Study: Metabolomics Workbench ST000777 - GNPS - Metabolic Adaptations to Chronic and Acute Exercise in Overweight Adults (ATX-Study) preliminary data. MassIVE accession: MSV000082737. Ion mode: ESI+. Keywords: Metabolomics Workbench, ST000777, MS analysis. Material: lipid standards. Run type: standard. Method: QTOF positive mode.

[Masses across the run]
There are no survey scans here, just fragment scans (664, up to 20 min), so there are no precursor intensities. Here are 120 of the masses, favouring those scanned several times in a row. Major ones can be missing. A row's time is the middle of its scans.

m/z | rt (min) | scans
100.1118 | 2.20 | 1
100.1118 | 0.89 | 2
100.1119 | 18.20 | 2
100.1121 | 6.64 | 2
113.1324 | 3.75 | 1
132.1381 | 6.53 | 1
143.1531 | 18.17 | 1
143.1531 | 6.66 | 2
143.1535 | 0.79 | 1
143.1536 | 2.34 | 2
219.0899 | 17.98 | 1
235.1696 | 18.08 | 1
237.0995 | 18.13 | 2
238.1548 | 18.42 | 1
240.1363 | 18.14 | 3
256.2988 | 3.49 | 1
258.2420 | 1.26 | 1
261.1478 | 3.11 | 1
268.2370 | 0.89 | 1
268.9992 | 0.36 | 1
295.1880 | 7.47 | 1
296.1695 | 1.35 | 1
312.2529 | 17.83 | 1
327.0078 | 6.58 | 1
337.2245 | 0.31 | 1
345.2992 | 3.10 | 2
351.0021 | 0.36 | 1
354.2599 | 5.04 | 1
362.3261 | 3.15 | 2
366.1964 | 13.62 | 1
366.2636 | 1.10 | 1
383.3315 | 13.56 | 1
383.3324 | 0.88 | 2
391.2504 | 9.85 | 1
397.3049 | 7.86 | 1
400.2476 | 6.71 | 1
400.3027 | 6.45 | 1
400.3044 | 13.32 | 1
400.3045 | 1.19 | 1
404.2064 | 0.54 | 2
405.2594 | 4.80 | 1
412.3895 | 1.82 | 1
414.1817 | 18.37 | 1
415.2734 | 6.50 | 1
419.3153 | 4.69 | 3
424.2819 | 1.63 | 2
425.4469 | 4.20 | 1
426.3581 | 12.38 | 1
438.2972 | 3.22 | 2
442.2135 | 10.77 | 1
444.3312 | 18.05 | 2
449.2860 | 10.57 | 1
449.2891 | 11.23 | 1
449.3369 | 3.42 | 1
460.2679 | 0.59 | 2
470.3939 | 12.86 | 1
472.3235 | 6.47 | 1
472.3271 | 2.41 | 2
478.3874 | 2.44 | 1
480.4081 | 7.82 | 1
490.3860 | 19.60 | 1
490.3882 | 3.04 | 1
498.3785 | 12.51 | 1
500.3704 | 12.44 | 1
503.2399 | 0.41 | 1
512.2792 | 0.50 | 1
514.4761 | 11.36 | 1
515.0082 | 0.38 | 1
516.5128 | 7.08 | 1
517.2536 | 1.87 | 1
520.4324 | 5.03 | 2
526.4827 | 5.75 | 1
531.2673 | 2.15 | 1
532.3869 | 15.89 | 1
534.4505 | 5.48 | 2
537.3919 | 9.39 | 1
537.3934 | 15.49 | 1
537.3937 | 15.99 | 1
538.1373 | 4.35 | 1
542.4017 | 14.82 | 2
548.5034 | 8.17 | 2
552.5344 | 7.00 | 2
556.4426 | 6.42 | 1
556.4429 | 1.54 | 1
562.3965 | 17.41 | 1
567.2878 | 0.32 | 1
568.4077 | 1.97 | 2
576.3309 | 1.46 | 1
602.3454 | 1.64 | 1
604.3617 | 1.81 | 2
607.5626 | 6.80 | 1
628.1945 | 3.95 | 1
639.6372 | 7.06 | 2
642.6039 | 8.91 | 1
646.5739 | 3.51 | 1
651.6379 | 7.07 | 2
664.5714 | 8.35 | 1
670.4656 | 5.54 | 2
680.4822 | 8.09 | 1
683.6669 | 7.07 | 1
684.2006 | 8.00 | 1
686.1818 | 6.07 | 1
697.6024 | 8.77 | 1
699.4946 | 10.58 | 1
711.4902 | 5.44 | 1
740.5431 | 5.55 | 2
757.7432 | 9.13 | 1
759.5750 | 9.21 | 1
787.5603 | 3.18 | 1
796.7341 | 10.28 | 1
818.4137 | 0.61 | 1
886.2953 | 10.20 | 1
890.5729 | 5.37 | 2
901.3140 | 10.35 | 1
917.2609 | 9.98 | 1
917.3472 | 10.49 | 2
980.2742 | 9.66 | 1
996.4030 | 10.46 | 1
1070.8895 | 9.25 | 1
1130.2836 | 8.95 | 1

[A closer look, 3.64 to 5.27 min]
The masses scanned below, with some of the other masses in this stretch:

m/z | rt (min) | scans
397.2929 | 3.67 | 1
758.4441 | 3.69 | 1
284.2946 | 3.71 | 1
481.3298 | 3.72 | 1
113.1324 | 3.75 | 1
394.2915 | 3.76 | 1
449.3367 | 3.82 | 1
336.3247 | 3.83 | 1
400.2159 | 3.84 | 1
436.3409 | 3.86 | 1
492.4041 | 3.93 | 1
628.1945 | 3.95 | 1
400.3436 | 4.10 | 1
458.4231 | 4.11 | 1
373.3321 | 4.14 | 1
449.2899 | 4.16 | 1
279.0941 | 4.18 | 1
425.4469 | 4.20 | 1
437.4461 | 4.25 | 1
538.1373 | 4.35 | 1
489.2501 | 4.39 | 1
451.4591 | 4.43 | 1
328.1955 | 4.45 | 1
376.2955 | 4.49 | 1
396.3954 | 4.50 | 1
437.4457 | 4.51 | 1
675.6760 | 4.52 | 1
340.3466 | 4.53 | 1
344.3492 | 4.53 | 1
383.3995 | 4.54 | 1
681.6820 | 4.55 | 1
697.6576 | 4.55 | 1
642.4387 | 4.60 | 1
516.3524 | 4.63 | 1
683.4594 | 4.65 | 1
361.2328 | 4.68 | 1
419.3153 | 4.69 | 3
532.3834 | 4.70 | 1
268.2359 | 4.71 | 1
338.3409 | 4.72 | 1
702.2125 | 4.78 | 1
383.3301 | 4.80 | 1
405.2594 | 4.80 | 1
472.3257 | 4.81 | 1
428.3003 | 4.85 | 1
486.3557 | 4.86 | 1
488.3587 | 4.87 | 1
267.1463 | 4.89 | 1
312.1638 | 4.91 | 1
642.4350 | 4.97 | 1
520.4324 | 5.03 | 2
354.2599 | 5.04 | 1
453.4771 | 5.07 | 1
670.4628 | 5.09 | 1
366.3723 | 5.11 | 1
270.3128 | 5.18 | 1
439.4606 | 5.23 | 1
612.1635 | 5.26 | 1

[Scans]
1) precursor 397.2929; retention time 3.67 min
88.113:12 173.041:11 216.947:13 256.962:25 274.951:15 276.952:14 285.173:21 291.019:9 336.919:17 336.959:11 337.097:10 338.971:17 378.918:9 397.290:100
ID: By mass alone: 88.113 C5H14N+.

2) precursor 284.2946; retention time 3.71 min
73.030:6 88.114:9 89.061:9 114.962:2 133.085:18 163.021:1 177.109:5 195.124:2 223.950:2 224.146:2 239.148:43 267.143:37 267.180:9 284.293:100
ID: Ion formula probably C18H38NO+.

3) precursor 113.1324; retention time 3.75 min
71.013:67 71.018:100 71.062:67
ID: Ion formula probably C8H17+.

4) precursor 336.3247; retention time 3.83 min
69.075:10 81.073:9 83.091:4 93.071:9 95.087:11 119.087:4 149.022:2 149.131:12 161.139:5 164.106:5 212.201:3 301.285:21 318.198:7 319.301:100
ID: Tentative formulas, best first: C22H42NO+ 0.68. The first would be C22H41NO as [M+H]+. Under C22H42NO+: assigned product ions: 319.301 C22H39O+, 93.071 C7H9+.

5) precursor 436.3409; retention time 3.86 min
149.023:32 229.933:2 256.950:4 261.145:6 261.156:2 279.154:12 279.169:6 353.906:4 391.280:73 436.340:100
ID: Composition C26H46NO4+; not identified further. This scan alone may not settle the call.

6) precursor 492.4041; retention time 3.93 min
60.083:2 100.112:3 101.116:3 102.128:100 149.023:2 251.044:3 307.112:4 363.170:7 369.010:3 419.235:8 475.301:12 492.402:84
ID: Ion formula probably C30H54NO4+. This scan alone may not settle the call. Estimated probability 0.73.

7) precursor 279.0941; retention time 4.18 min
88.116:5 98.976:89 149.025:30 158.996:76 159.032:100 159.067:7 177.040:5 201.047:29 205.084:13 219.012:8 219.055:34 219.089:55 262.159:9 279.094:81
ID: Likely metal adduct ion. Estimated probability 0.62.

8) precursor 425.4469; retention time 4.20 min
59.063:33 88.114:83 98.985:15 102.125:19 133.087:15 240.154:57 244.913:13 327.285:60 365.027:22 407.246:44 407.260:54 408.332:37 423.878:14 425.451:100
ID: Unassigned.

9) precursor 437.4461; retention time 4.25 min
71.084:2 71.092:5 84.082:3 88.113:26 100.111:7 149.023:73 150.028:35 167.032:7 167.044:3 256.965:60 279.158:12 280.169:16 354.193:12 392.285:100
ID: By mass alone: 100.111 C6H14N+, 88.113 C5H14N+.

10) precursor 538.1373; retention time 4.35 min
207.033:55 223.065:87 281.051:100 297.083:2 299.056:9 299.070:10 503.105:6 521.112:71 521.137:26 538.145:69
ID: Likely siloxane background ion. Estimated probability 0.95.

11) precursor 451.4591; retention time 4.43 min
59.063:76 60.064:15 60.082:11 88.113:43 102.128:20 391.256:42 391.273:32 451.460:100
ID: By mass alone: 102.128 C6H16N+, 88.113 C5H14N+, 60.082 C3H10N+.

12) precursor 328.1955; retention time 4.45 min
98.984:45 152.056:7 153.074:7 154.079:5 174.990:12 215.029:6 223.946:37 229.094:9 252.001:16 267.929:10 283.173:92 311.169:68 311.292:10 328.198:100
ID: Neutral losses: NH3 to 311.169, CH3NO to 283.173.

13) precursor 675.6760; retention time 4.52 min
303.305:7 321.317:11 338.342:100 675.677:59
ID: Composition C44H87N2O2+; not identified further. Estimated probability 0.98.
Fragment ions: 303.305 C22H39+; 321.317 C22H41O+; 338.342 C22H44NO+; 675.677 C44H87N2O2+ precursor

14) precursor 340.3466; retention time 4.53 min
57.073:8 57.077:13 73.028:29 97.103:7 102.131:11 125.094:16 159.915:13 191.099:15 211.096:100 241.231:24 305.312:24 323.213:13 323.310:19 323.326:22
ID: Neutral losses: H2O + NH3 to 305.312. By mass alone: 73.028 C3H5O2+.

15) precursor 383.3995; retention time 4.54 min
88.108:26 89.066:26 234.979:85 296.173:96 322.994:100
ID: Ion formula probably C24H51N2O+. This scan alone may not settle the call.

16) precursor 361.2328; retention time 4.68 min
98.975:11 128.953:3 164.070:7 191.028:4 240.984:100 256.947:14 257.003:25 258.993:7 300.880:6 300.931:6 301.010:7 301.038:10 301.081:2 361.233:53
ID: Ion formula probably C20H34NaO4+. Another ion of the same compound would help confirm this.

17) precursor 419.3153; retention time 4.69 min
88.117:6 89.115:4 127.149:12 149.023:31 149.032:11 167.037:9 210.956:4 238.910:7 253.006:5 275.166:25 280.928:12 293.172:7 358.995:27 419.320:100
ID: Ion formula probably C26H43O4+.

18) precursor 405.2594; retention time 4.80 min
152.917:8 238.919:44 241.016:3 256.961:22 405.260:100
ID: Ion formula probably C22H38NaO5+.

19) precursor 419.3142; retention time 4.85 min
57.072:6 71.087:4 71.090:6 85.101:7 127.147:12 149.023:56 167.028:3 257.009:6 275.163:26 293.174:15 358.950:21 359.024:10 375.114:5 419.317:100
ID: [M+H]+ of C26H42O4; probably Diisononyl phthalate, CC(C)CCCCCCOC(=O)c1ccccc1C(=O)OCCCCCCC(C)C or a near isomer. Estimated probability 0.73.
Fragment ions: 71.087 C5H11+; 85.101 C6H13+; 127.147 C9H19+; 149.023 C8H5O3+; 275.163 C17H23O3+; 293.174 C17H25O4+; 419.317 C26H43O4+ precursor

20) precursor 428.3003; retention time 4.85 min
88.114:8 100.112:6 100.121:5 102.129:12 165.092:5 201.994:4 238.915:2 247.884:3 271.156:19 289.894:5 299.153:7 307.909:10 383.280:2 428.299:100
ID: Neutral losses: CH3NO to 383.280. By mass alone: 102.129 C6H16N+, 100.112 C6H14N+.

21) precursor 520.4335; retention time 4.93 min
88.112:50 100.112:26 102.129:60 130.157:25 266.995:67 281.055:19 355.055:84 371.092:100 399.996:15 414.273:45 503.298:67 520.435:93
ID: By mass alone: 102.129 C6H16N+, 100.112 C6H14N+, 88.112 C5H14N+.

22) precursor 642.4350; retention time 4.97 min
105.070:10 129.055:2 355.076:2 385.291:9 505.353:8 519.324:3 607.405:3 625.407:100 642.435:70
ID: Ion formula probably C38H60NO7+. Estimated probability 0.51.
Structure candidates for C38H56O7 [M+NH4]+, most likely first: CCCCCCCCCCCCCCCC(=O)OCC(O)C1OC(c2ccc(C)cc2)OC2COC(c3ccc(C)cc3)OC21 (in silico): 0.10; other: 0.90
Fragment ions: 105.070 C8H9+; 505.353 C30H49O6+; 625.407 C38H57O7+ (NH3 lost); 642.435 C38H60NO7+ precursor

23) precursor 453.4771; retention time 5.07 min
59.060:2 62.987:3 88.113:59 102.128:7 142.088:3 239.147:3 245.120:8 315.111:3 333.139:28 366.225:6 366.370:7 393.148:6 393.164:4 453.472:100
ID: By mass alone: 102.128 C6H16N+, 88.113 C5H14N+.

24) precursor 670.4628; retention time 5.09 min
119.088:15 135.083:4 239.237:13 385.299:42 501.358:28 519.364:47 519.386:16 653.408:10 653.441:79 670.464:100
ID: Ion formula probably C40H64NO7+. Estimated probability 0.62.
Fragment ions: 239.237 C16H31O+; 501.358 C31H49O5+; 519.386 C35H51O3+; 653.441 C40H61O7+ (NH3 lost); 670.464 C40H64NO7+ precursor

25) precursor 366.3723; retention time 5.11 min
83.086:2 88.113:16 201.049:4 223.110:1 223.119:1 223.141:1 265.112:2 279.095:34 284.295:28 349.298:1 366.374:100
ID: Composition C24H48NO+; not identified further. Estimated probability 0.99.
Fragment ions: 83.086 C6H11+; 88.113 C5H14N+; 284.295 C18H38NO+ (C6H10 lost); 366.374 C24H48NO+ precursor

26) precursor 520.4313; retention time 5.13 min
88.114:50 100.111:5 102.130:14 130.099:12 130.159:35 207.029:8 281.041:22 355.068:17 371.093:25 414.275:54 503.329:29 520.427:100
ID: By mass alone: 130.159 C8H20N+, 100.111 C6H14N+.

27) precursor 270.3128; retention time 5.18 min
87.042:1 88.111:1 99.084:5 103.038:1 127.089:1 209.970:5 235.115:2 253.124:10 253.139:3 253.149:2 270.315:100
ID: Ion formula probably C18H40N+. This scan alone may not settle the call.

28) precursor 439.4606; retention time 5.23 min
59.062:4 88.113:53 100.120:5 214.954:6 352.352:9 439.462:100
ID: Ion formula probably C28H59N2O+. This scan alone may not settle the call. Estimated probability 0.85.
Fragment ions: 88.113 C5H14N+; 439.462 C28H59N2O+ precursor

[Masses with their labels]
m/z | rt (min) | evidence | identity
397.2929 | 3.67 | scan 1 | not assigned
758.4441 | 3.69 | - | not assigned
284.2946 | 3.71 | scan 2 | tentatively C18H38NO+
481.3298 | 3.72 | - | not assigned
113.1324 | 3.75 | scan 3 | tentatively C8H17+
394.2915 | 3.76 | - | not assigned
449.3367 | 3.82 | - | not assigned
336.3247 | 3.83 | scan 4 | not assigned
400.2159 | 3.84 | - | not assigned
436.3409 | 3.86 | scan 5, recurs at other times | probably C26H46NO4+ (perhaps background, or a peak's tail)
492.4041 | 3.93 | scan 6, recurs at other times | tentatively C30H54NO4+ (perhaps background, or a peak's tail)
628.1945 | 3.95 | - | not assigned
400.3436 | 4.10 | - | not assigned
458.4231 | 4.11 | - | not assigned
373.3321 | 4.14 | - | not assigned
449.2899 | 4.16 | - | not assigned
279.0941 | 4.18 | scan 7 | probably a metal adduct ion
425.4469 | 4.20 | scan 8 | not assigned
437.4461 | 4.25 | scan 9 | not assigned
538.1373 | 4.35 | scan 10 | probably a siloxane background ion
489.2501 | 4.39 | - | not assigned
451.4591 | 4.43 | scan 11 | not assigned
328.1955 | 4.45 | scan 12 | not assigned
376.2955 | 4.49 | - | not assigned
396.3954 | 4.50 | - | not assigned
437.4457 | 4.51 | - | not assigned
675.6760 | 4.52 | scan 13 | C44H87N2O2+
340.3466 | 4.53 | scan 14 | not assigned
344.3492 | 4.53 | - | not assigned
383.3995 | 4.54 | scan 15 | tentatively C24H51N2O+
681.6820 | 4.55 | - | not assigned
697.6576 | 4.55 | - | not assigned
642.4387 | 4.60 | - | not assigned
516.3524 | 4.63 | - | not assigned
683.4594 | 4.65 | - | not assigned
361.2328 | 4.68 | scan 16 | tentatively C20H34NaO4+
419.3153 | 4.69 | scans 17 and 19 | likely Diisononyl phthalate or an isomer, C26H42O4 [M+H]+, usually a lab contaminant
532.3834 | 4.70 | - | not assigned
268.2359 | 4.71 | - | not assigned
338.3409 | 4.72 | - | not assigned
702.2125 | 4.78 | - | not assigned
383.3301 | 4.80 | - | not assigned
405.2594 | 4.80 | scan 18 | tentatively C22H38NaO5+
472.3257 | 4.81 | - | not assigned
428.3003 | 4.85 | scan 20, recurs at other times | not assigned (perhaps background, or a peak's tail)
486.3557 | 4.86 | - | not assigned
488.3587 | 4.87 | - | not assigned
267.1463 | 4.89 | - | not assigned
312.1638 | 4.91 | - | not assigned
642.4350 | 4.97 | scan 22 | tentatively C38H60NO7+
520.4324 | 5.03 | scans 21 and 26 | not assigned
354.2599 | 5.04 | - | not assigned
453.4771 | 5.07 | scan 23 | not assigned
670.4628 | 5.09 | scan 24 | tentatively C40H64NO7+
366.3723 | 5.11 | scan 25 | C24H48NO+
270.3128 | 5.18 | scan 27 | tentatively C18H40N+
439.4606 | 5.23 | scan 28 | tentatively C28H59N2O+
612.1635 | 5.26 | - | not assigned